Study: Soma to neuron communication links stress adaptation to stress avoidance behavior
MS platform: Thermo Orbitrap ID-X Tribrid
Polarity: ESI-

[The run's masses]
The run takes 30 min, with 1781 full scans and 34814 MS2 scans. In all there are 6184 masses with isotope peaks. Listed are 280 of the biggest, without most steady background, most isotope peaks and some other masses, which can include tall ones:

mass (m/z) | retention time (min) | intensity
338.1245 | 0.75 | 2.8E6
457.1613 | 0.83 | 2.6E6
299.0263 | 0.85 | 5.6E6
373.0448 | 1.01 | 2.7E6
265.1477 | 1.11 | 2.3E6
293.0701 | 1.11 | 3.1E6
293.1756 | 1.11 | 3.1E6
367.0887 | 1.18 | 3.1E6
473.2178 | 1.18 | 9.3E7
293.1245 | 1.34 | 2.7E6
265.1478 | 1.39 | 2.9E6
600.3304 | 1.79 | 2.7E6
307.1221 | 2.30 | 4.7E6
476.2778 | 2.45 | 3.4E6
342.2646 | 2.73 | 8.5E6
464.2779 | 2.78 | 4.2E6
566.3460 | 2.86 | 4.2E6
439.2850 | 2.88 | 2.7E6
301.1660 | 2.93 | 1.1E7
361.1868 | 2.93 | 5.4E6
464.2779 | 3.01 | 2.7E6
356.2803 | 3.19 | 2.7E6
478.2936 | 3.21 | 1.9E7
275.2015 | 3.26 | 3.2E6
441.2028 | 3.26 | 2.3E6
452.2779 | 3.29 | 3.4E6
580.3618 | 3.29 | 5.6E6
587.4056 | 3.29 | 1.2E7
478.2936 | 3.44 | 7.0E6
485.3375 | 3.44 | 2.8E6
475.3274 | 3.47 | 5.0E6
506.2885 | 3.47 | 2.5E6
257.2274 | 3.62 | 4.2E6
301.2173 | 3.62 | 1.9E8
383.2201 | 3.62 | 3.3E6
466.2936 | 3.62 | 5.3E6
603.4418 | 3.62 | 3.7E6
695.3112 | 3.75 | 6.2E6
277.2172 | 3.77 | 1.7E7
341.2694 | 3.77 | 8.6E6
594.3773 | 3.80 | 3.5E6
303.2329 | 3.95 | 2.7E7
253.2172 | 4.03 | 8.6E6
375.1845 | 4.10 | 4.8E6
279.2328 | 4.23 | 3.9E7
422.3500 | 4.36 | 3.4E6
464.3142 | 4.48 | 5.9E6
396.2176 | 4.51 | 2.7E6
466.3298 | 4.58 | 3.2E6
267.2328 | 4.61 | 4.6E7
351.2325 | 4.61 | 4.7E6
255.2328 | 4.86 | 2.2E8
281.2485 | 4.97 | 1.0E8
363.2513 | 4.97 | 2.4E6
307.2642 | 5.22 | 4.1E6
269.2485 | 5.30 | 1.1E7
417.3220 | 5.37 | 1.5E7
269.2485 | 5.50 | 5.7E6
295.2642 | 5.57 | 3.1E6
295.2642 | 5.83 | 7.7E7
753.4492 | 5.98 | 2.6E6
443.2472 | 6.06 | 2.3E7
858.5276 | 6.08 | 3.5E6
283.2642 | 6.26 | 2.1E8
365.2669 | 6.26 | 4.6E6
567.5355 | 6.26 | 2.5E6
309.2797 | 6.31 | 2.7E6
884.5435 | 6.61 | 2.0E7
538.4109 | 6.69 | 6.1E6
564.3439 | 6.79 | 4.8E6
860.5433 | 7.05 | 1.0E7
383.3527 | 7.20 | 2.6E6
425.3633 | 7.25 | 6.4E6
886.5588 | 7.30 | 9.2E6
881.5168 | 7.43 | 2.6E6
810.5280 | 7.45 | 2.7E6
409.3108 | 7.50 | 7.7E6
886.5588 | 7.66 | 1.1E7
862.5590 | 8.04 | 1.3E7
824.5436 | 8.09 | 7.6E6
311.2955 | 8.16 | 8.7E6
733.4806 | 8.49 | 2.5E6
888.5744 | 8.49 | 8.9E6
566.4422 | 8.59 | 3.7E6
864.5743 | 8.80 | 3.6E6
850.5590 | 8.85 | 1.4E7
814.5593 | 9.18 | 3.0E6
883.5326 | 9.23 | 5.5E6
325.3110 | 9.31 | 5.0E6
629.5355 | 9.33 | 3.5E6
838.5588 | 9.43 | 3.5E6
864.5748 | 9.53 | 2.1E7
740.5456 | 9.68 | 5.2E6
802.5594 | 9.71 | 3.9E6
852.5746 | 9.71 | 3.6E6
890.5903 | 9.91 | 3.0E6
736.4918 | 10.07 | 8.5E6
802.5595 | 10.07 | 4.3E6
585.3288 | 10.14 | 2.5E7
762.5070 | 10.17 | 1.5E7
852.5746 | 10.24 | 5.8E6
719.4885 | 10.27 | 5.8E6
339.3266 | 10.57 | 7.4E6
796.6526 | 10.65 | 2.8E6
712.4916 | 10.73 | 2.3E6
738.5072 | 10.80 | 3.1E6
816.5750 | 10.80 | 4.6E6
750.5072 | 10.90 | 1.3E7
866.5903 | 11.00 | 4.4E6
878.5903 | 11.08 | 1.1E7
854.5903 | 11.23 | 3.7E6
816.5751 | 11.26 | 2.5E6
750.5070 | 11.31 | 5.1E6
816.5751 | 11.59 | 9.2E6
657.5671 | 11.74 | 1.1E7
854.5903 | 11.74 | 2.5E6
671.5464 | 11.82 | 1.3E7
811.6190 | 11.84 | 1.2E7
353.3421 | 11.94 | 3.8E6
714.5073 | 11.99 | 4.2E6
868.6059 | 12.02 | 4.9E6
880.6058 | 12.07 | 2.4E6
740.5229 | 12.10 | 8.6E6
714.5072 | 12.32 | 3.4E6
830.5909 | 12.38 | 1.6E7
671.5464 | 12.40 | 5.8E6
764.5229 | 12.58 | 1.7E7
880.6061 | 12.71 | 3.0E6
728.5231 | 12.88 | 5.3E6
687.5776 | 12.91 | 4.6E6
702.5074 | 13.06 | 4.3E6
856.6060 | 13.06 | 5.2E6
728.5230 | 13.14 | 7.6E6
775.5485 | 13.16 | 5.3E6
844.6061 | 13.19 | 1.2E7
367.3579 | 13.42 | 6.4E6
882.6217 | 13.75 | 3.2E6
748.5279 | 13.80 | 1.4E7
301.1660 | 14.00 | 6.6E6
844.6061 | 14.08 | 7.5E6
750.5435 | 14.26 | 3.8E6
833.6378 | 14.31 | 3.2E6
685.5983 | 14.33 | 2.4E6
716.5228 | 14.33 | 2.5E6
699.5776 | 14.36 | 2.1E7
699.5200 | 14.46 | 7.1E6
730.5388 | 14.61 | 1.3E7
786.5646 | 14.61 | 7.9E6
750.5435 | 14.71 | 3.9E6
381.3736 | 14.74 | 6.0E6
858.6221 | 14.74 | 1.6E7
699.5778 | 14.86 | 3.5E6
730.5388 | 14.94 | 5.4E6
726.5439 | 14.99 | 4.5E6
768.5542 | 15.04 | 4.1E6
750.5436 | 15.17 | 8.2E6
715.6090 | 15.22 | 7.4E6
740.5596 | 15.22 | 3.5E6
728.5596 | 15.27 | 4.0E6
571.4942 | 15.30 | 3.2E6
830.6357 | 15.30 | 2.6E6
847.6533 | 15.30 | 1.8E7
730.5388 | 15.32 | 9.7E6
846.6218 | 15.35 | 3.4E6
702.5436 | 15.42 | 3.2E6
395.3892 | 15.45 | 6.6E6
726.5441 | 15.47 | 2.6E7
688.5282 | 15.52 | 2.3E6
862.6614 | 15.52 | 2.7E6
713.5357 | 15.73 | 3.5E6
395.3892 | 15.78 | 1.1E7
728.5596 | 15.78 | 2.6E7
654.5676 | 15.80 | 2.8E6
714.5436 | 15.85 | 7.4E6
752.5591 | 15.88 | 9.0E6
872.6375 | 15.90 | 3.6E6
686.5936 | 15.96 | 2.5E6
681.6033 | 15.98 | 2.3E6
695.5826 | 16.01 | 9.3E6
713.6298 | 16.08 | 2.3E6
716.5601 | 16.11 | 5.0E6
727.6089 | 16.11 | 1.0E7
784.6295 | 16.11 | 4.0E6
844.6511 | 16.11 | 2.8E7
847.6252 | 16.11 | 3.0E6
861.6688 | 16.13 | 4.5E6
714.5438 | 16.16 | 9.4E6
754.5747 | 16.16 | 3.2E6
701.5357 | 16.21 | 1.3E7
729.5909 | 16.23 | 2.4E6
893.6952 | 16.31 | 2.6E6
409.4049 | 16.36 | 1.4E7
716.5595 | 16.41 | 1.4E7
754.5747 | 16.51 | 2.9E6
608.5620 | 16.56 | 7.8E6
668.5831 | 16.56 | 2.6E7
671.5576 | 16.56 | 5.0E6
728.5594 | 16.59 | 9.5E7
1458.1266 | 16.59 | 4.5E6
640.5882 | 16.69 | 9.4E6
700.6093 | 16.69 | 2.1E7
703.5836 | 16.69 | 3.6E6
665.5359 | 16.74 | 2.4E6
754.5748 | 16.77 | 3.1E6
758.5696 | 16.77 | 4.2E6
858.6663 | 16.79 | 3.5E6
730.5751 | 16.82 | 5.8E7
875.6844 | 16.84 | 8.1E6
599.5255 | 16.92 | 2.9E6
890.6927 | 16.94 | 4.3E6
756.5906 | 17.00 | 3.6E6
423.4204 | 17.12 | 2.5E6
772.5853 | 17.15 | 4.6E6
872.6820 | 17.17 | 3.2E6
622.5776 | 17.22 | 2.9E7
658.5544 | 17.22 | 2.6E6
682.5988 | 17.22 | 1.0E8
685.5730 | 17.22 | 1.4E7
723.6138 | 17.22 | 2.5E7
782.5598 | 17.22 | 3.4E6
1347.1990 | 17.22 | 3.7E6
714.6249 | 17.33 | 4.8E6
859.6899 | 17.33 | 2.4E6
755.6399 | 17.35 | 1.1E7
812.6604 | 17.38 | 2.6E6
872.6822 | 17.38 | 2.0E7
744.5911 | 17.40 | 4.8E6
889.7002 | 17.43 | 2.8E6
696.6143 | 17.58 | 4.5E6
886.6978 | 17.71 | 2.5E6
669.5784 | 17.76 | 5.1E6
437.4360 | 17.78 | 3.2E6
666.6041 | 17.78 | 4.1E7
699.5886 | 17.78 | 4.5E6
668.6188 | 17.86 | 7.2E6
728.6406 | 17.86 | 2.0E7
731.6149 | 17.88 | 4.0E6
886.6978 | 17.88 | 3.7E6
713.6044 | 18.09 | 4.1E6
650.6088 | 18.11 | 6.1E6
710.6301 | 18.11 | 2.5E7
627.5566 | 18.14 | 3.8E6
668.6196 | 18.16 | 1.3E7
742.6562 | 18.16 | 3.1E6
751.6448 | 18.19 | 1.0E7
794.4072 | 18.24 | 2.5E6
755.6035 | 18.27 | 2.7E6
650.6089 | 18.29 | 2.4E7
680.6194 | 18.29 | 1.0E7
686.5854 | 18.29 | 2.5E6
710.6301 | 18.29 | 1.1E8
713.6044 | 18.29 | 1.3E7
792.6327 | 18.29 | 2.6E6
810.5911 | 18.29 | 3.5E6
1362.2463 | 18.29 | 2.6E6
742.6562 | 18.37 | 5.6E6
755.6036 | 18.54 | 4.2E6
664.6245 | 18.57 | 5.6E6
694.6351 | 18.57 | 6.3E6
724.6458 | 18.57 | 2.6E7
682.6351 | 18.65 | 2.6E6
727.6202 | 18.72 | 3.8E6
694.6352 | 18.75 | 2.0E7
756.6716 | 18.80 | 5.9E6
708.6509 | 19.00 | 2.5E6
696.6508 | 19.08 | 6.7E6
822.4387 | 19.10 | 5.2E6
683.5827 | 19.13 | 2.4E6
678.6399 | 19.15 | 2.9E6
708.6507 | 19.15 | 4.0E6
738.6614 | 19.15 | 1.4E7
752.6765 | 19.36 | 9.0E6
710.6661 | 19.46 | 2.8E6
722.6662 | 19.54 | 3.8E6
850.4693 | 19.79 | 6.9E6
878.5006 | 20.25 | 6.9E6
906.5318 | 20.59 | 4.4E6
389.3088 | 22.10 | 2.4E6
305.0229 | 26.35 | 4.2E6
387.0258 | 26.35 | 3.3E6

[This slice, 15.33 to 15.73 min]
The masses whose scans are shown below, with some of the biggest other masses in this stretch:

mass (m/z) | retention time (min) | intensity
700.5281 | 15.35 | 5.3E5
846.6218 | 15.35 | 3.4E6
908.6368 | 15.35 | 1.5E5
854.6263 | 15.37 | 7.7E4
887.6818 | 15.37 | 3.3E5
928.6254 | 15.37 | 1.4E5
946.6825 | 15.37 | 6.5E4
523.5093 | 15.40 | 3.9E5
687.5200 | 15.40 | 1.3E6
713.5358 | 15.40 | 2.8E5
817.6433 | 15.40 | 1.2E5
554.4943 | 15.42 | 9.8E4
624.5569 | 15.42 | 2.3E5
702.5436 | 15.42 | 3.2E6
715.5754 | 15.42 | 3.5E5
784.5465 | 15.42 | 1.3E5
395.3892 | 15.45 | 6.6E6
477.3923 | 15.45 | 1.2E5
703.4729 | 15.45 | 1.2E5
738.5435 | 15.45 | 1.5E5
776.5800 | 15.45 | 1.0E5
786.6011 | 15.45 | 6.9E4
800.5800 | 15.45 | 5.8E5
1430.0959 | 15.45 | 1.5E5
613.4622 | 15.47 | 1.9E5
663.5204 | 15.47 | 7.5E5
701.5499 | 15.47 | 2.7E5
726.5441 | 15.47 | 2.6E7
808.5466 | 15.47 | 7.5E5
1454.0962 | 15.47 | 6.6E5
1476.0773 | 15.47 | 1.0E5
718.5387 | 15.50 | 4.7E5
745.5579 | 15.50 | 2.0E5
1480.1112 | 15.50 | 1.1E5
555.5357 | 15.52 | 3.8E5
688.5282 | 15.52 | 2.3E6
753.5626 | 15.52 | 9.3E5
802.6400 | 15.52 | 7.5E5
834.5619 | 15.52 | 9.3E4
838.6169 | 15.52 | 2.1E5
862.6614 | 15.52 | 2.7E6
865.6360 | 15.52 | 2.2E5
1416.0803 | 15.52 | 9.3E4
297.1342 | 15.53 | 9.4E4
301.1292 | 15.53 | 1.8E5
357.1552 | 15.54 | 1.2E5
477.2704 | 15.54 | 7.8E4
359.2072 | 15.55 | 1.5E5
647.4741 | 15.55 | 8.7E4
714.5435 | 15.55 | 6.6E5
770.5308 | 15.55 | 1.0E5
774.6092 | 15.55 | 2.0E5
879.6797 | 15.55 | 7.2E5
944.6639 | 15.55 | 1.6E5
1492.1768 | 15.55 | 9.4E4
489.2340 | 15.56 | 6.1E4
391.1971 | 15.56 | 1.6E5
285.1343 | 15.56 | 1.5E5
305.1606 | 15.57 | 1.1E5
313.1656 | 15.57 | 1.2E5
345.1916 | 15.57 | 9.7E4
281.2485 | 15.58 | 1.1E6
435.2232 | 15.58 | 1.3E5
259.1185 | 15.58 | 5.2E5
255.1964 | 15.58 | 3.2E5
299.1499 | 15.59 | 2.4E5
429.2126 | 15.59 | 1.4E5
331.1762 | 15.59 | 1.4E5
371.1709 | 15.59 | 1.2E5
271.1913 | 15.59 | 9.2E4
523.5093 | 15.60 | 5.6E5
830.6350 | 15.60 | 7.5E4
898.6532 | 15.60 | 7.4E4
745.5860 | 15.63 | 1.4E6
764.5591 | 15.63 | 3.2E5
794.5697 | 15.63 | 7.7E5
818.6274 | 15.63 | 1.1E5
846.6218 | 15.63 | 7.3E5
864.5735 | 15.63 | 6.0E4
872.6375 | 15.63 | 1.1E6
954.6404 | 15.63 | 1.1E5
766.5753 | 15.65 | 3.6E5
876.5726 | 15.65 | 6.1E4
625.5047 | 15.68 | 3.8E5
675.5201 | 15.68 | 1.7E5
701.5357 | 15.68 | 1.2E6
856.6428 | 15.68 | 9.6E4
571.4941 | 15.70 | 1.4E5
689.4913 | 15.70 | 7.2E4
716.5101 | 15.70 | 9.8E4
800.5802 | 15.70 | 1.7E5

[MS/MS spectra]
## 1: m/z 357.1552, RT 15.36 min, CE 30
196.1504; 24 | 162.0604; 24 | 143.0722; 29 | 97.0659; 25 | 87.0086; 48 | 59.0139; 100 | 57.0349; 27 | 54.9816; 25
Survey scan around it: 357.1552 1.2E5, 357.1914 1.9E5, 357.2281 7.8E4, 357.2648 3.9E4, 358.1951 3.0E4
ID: Ion formula C17H25O8-; adduct and structure open.
Fragment ions:
m/z 143.0722 C7H11O3-
m/z 97.0659 C6H9O-
m/z 87.0086 C3H3O3-
m/z 59.0139 C2H3O2-
m/z 57.0349 C3H5O-

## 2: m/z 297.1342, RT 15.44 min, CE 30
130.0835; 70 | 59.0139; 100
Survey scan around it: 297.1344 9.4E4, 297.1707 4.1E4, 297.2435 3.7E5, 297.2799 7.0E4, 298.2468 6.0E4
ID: Ion formula C15H21O6-; adduct and structure open. This ion alone may not settle the call.
Fragment ions:
m/z 59.0139 C2H3O2-

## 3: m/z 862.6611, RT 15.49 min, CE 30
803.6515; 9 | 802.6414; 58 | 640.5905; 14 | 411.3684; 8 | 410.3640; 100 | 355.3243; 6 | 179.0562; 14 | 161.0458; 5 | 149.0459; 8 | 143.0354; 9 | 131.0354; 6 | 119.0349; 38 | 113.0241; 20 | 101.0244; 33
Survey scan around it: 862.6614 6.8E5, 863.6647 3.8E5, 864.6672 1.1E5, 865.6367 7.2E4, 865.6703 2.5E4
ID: Ion C47H92NO12-, likely [M+CH3COO]- of C45H89NO10; structure open. Likely class: Fatty Acyls.
Fragment ions:
m/z 802.6414 C45H88NO10- loss of C2H4O2
m/z 410.3640 C25H48NO3-
m/z 179.0562 C6H11O6-
m/z 161.0458 C6H9O5-
m/z 149.0459 C5H9O5-
m/z 143.0354 C6H7O4-
m/z 131.0354 C5H7O4-
m/z 119.0349 C4H7O4-
m/z 113.0241 C5H5O3-
m/z 101.0244 C4H5O3-

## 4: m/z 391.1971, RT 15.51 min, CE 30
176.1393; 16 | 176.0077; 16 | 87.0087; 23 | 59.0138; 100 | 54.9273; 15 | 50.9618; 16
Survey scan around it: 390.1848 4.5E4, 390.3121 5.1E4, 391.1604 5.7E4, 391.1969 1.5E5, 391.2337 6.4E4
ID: Best ion formula, uncertain: C18H31O9-. This scan alone may not settle the call.
Fragment ions:
m/z 87.0087 C3H3O3-
m/z 59.0138 C2H3O2-

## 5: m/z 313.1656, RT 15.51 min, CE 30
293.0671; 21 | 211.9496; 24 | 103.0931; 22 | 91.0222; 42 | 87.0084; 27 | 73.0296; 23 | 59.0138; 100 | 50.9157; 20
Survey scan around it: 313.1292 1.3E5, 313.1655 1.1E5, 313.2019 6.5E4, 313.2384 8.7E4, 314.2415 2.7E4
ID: Best ion formula, uncertain: C16H25O6-. This scan alone may not settle the call. The spectrum may be mixed.
Fragment ions:
m/z 87.0084 C3H3O3-
m/z 73.0296 C3H5O2-
m/z 59.0138 C2H3O2-

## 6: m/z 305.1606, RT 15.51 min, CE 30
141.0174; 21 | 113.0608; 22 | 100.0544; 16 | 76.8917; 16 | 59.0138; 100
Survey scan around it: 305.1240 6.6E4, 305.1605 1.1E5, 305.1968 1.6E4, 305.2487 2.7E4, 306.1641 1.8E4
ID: Best ion formula, uncertain: C14H25O7-. This scan alone may not settle the call.
Fragment ions:
m/z 113.0608 C6H9O2- loss of C8H16O5
m/z 59.0138 C2H3O2-

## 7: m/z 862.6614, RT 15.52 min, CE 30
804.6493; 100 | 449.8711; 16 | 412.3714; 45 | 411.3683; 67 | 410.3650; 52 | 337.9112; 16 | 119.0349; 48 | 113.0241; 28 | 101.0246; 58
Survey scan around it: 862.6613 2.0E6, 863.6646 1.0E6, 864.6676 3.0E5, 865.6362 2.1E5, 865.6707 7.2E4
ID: Best ion formula, uncertain: C47H92NO12-.
Fragment ions:
m/z 412.3714 C29H48O-•
m/z 410.3650 C25H48NO3-
m/z 119.0349 C4H7O4-
m/z 113.0241 C5H5O3-
m/z 101.0246 C4H5O3-

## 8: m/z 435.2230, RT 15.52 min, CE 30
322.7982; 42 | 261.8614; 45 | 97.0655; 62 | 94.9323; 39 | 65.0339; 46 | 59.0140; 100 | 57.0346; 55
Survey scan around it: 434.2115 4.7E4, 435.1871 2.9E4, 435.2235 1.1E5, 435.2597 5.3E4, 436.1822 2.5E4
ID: Best ion formula, uncertain: C20H35O10-.
Fragment ions:
m/z 97.0655 C6H9O-
m/z 59.0140 C2H3O2-
m/z 57.0346 C3H5O-

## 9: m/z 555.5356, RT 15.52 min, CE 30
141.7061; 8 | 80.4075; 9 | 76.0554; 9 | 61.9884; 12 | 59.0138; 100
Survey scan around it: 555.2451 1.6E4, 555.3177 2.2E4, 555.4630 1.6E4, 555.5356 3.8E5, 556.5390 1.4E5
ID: Best ion formula, uncertain: C35H71O4-. This scan alone may not settle the call.
Fragment ions:
m/z 59.0138 C2H3O2-

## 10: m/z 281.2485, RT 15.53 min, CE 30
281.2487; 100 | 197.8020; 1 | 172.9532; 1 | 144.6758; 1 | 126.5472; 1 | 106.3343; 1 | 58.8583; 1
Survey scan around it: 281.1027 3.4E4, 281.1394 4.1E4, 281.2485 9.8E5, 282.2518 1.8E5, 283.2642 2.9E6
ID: Ion formula C18H33O2-; adduct and structure open. This scan alone may not settle the call.

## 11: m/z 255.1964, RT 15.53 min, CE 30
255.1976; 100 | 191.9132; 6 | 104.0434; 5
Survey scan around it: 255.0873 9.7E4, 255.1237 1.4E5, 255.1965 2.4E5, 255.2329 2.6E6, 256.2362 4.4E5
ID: Best ion formula, uncertain: C15H27O3-. This scan alone may not settle the call. The spectrum may be mixed.

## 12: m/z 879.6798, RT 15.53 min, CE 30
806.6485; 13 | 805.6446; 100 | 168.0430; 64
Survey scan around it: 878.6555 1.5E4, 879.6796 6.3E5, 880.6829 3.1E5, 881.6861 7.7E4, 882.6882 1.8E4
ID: Tentatively the lipid SM 40:0;O4 (C45H93N2O8P, [M+CH3COO]-).
Fragment ions:
m/z 805.6446 C44H90N2O8P- loss of C3H6O2
m/z 168.0430 C4H11NO4P-

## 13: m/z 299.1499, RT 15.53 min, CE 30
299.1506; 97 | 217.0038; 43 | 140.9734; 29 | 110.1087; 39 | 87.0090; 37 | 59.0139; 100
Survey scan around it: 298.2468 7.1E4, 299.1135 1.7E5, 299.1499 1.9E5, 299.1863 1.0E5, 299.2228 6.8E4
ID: Ion formula C15H23O6-; adduct and structure open. This scan alone may not settle the call. The spectrum may be mixed.
Fragment ions:
m/z 299.1506 precursor
m/z 87.0090 C3H3O3-
m/z 59.0139 C2H3O2-

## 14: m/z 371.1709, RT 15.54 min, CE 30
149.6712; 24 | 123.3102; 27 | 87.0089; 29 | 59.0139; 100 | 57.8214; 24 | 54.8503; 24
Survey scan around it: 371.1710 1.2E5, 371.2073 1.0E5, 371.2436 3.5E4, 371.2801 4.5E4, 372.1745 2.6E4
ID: Ion formula C18H27O8-; adduct and structure open. The spectrum may be mixed.
Fragment ions:
m/z 87.0089 C3H3O3-
m/z 59.0139 C2H3O2-

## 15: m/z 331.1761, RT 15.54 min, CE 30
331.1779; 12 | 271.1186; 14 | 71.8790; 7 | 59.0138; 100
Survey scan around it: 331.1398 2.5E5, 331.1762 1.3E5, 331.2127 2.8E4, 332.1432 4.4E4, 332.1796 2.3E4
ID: Best ion formula, uncertain: C16H27O7-. The spectrum may be mixed.
Fragment ions:
m/z 331.1779 precursor
m/z 271.1186 C13H19O6- loss of C3H8O
m/z 59.0138 C2H3O2-

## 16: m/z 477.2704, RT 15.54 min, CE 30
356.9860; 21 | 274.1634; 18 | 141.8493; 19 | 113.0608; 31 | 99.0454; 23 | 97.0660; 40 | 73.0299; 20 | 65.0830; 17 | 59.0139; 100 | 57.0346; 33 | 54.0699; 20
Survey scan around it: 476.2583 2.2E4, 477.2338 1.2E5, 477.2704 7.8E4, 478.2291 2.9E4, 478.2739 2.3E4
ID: Best ion formula, uncertain: C23H41O10-. This scan alone may not settle the call. The spectrum may be mixed.
Fragment ions:
m/z 113.0608 C6H9O2-
m/z 99.0454 C5H7O2-
m/z 97.0660 C6H9O-
m/z 73.0299 C3H5O2-
m/z 59.0139 C2H3O2-
m/z 57.0346 C3H5O-

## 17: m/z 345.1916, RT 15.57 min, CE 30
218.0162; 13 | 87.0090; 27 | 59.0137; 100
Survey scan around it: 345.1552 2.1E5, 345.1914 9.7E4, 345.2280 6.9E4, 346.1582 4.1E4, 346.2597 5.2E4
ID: Best ion formula, uncertain: C17H29O7-. The spectrum may be mixed.
Fragment ions:
m/z 87.0090 C3H3O3-
m/z 59.0137 C2H3O2-

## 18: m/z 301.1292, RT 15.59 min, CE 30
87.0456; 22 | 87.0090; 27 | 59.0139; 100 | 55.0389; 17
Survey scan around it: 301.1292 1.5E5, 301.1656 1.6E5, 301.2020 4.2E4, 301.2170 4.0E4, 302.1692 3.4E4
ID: Ion formula C14H21O7-; adduct and structure open.
Fragment ions:
m/z 87.0456 C4H7O2-
m/z 87.0090 C3H3O3-
m/z 59.0139 C2H3O2-

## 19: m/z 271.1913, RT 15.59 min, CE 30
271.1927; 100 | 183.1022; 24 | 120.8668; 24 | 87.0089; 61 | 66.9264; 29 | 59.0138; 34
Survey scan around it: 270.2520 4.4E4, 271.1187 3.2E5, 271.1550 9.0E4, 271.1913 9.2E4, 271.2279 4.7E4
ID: Ion formula C15H27O4-; adduct and structure open.
Fragment ions:
m/z 271.1927 precursor
m/z 183.1022 C10H15O3- loss of C5H12O
m/z 87.0089 C3H3O3- loss of C12H24O
m/z 59.0138 C2H3O2-

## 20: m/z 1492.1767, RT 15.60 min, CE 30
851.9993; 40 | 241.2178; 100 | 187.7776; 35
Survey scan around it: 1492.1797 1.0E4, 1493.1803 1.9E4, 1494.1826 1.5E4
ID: Tentatively the lipid PE-Cer 39:1;O3 (C41H83N2O7P, [2M-H]-). This ion alone may not settle the call.
Fragment ions:
m/z 241.2178 C15H29O2-

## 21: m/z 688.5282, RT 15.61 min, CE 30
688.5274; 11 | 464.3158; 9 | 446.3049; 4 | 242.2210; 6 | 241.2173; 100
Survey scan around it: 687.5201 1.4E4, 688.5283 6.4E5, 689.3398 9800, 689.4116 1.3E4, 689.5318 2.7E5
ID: Ion formula C38H75NO7P-; adduct and structure open.
Fragment ions:
m/z 688.5274 precursor
m/z 464.3158 C23H47NO6P-
m/z 446.3049 C23H45NO5P-
m/z 241.2173 C15H29O2-

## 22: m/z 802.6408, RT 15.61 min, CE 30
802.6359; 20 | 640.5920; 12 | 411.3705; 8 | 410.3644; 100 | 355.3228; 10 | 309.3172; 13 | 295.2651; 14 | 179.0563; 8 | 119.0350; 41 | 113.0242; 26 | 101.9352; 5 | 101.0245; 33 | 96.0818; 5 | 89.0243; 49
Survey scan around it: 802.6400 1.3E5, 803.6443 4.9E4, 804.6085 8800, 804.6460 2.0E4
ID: Comes out with scan 3, and the two masses fit one molecule, C45H89NO10, as [M+CH3COO]- there and [M-H]- here. Lipid HexCer 39:0;O4 (C45H89NO10, [M-H]-); chains and positions are not fixed.
Fragment ions:
m/z 802.6359 precursor
m/z 410.3644 C25H48NO3-
m/z 309.3172 C21H41O-
m/z 295.2651 C19H35O2-
m/z 179.0563 C6H11O6-
m/z 119.0350 C4H7O4-
m/z 113.0242 C5H5O3-
m/z 101.0245 C4H5O3-
m/z 96.0818 C6H10N-
m/z 89.0243 C3H5O3-

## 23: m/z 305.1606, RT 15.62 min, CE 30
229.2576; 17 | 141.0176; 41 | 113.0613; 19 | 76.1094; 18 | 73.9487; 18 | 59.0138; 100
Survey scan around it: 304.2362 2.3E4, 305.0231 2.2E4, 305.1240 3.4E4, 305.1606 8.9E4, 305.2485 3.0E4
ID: Best ion formula, uncertain: C14H25O7-. This scan alone may not settle the call. The spectrum may be mixed.
Fragment ions:
m/z 113.0613 C6H9O2- loss of C8H16O5
m/z 59.0138 C2H3O2-

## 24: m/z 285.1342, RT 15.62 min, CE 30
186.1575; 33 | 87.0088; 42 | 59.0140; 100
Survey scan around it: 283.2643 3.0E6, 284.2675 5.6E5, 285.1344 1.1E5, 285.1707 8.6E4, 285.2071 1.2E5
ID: Ion C14H21O6-, likely [M-H]- of C14H22O6; structure open. The spectrum may be mixed.
Fragment ions:
m/z 87.0088 C3H3O3- loss of C11H18O3
m/z 59.0140 C2H3O2-

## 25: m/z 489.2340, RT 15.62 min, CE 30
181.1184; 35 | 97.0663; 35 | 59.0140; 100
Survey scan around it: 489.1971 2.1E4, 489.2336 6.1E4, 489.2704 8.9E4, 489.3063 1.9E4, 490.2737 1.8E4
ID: Best ion formula, uncertain: C23H37O11-. This scan alone may not settle the call. The spectrum may be mixed.
Fragment ions:
m/z 97.0663 C6H9O-
m/z 59.0140 C2H3O2-

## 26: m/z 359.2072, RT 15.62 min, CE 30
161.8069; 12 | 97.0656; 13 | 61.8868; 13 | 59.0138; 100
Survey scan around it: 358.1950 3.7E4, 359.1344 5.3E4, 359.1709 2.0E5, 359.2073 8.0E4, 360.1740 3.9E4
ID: Ion formula C18H31O7-; adduct and structure open.
Fragment ions:
m/z 97.0656 C6H9O-
m/z 59.0138 C2H3O2-

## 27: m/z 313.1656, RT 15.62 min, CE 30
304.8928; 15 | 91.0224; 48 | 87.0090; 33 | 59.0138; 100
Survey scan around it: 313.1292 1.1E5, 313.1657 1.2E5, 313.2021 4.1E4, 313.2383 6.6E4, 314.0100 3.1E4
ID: Best ion formula, uncertain: C16H25O6-. This scan alone may not settle the call. The spectrum may be mixed.
Fragment ions:
m/z 87.0090 C3H3O3-
m/z 59.0138 C2H3O2-

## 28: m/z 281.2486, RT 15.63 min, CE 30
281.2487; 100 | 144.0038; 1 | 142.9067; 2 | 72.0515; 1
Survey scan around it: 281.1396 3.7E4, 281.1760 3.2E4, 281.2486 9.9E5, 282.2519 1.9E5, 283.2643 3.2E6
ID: Ion formula C18H33O2-; adduct and structure open. This scan alone may not settle the call.

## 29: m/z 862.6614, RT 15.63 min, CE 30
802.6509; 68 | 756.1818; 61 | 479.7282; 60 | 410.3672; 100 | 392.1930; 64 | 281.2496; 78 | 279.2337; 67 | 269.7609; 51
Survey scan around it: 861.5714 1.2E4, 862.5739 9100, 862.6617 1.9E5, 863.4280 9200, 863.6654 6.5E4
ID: Best ion formula, uncertain: C47H92NO12-.

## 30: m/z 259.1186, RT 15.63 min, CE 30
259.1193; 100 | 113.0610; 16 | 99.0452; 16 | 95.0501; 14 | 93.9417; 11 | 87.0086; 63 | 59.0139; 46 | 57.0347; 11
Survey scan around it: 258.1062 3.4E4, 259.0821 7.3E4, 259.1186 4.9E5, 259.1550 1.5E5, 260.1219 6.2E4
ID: Ion formula C12H19O6-; adduct and structure open. Possibly formed in the source.
Fragment ions:
m/z 259.1193 precursor
m/z 113.0610 C6H9O2- loss of C6H10O4
m/z 99.0452 C5H7O2- loss of C7H12O4
m/z 95.0501 C6H7O- loss of C6H12O5
m/z 87.0086 C3H3O3- loss of C9H16O3
m/z 59.0139 C2H3O2-
m/z 57.0347 C3H5O-

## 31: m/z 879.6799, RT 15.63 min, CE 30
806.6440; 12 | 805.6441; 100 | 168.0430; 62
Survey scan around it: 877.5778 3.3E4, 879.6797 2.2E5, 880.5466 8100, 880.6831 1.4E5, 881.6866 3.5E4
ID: Tentatively the lipid SM 40:0;O4 (C45H93N2O8P, [M+CH3COO]-).
Fragment ions:
m/z 805.6441 C44H90N2O8P- loss of C3H6O2
m/z 168.0430 C4H11NO4P-

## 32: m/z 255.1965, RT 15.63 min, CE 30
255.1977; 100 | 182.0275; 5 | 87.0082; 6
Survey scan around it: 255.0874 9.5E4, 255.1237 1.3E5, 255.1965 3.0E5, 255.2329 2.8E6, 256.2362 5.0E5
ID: Ion formula C15H27O3-; adduct and structure open. This scan alone may not settle the call. The spectrum may be mixed.
Fragment ions:
m/z 255.1977 precursor
m/z 87.0082 C3H3O3- loss of C12H24

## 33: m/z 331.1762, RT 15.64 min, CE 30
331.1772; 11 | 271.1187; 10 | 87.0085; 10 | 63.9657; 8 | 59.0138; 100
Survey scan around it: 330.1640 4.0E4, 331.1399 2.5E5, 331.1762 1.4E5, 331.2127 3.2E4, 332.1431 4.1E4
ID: Ion formula C16H27O7-; adduct and structure open.
Fragment ions:
m/z 331.1772 precursor
m/z 271.1187 C13H19O6- loss of C3H8O
m/z 87.0085 C3H3O3-
m/z 59.0138 C2H3O2-

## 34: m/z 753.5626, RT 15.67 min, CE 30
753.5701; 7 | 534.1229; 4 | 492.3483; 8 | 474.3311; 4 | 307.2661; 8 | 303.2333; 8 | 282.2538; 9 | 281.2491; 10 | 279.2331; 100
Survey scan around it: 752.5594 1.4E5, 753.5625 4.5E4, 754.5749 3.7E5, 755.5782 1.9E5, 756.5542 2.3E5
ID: Likely the lipid PE O-38:4 (C43H80NO7P, [M-H]-). The selected precursor is its M+1 isotope peak.

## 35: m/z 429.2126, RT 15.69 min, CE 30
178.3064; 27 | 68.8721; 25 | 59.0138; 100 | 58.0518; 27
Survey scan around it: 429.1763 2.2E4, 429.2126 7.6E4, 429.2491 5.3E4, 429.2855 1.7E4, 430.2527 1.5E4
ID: Best ion formula, uncertain: C21H33O9-. This scan alone may not settle the call. The spectrum may be mixed.
Fragment ions:
m/z 59.0138 C2H3O2-

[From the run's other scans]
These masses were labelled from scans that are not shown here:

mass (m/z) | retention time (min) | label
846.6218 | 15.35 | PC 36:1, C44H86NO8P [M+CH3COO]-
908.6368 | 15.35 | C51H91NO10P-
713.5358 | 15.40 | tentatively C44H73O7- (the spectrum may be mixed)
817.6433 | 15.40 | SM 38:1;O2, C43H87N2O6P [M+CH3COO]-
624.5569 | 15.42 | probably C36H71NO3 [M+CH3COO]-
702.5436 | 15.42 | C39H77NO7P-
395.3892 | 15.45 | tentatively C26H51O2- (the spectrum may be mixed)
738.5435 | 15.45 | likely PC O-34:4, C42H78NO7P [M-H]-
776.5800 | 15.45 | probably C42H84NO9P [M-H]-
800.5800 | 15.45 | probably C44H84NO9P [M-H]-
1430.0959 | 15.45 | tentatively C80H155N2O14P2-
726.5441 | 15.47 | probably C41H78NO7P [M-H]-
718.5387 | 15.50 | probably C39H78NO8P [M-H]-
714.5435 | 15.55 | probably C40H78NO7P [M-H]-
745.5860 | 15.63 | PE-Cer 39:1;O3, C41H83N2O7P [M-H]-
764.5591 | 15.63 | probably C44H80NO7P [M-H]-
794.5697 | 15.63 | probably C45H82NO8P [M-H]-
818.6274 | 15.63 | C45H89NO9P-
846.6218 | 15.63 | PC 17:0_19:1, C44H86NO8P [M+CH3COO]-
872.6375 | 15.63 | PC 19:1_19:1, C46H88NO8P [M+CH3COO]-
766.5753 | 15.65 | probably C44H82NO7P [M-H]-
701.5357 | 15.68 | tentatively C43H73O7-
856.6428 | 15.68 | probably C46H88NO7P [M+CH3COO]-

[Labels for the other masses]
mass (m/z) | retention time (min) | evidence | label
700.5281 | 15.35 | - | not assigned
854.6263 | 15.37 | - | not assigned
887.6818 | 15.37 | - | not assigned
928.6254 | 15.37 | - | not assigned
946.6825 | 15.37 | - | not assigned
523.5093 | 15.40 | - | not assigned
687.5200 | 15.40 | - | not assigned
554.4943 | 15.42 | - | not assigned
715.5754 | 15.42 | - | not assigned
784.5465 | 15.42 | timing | probably [M+HCOO]- of the molecule that gives 738.5435 (likely PC O-34:4)
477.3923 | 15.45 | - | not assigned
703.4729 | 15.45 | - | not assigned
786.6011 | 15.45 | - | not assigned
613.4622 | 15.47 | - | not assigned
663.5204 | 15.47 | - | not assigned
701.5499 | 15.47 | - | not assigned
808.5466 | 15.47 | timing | probably [M-H+CH3COONa]- of the molecule that gives 726.5441 (C41H78NO7P)
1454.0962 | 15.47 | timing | probably [2M-H]- of the molecule that gives 726.5441 (C41H78NO7P)
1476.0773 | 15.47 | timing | probably [2M+Na-2H]- of the molecule that gives 726.5441 (C41H78NO7P)
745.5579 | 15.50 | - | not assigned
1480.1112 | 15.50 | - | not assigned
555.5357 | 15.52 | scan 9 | tentatively C35H71O4-
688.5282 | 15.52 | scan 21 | C38H75NO7P-
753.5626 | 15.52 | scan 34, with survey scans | probably an isotope peak of 752.5591
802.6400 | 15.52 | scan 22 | HexCer 39:0;O4, C45H89NO10 [M-H]-
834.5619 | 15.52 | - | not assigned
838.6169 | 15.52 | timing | probably [M+Cl]- of the molecule that gives 802.6400 (HexCer 39:0;O4)
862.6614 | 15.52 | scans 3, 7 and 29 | probably C45H89NO10 [M+CH3COO]-
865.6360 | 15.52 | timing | probably [M+NO3]- of the molecule that gives 802.6400 (HexCer 39:0;O4)
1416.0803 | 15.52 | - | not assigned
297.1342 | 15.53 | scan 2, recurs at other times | probably C15H21O6- (perhaps background, or a peak's tail)
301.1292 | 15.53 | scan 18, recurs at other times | C14H21O7- (perhaps background, or a peak's tail)
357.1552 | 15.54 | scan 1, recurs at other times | C17H25O8- (perhaps background, or a peak's tail)
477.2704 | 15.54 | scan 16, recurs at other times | tentatively C23H41O10- (the spectrum may be mixed) (perhaps background, or a peak's tail)
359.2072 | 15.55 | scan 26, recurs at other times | C18H31O7- (perhaps background, or a peak's tail)
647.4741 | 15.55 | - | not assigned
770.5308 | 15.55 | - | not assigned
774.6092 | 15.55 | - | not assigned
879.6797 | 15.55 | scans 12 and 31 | tentatively SM 40:0;O4, C45H93N2O8P [M+CH3COO]-
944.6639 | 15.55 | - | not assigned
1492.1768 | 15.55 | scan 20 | tentatively PE-Cer 39:1;O3, C41H83N2O7P [2M-H]-
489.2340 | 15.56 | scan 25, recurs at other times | tentatively C23H37O11- (the spectrum may be mixed) (perhaps background, or a peak's tail)
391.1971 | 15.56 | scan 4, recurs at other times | tentatively C18H31O9- (perhaps background, or a peak's tail)
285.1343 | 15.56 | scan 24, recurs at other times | probably C14H22O6 [M-H]- (the spectrum may be mixed) (perhaps background, or a peak's tail)
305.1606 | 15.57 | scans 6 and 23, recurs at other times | tentatively C14H25O7- (perhaps background, or a peak's tail)
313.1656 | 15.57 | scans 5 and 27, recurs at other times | tentatively C16H25O6- (the spectrum may be mixed) (perhaps background, or a peak's tail)
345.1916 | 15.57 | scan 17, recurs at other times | tentatively C17H29O7- (the spectrum may be mixed) (perhaps background, or a peak's tail)
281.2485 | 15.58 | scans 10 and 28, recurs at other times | probably C18H33O2- (perhaps background, or a peak's tail)
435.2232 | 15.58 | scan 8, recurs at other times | tentatively C20H35O10- (perhaps background, or a peak's tail)
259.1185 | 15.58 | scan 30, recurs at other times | C12H19O6- (perhaps background, or a peak's tail)
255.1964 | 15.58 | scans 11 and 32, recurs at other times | tentatively C15H27O3- (the spectrum may be mixed) (perhaps background, or a peak's tail)
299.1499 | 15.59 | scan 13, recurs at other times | probably C15H23O6- (the spectrum may be mixed) (perhaps background, or a peak's tail)
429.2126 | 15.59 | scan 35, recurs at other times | tentatively C21H33O9- (the spectrum may be mixed) (perhaps background, or a peak's tail)
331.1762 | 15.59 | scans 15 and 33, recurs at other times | tentatively C16H27O7- (the spectrum may be mixed) (perhaps background, or a peak's tail)
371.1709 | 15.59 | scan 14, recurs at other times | C18H27O8- (the spectrum may be mixed) (perhaps background, or a peak's tail)
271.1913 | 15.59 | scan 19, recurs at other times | C15H27O4- (perhaps background, or a peak's tail)
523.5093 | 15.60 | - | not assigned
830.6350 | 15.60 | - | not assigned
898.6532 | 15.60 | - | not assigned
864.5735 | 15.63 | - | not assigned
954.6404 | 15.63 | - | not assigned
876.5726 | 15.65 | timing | probably [M-H+CH3COONa]- of the molecule that gives 794.5697 (C45H82NO8P)
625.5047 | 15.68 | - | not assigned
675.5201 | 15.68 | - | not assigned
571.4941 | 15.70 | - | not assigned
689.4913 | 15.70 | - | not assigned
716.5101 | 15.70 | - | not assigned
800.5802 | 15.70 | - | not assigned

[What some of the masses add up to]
- At 15.45 min, 2 masses probably come from one molecule, likely PC O-34:4 (C42H78NO7P): 738.5435 [M-H]- and 784.5465 [M+HCOO]-.
- At 15.47 min, 4 masses probably come from one molecule, C41H78NO7P: 726.5441 [M-H]-, 808.5466 [M-H+CH3COONa]-, 1454.0962 [2M-H]- and 1476.0773 [2M+Na-2H]-.
- At 15.52 min, 3 masses probably come from one molecule, HexCer 39:0;O4 (C45H89NO10): 802.6400 [M-H]-, 838.6169 [M+Cl]- and 865.6360 [M+NO3]-.
- At 15.63 min, 2 masses probably come from one molecule, C45H82NO8P: 794.5697 [M-H]- and 876.5726 [M-H+CH3COONa]-.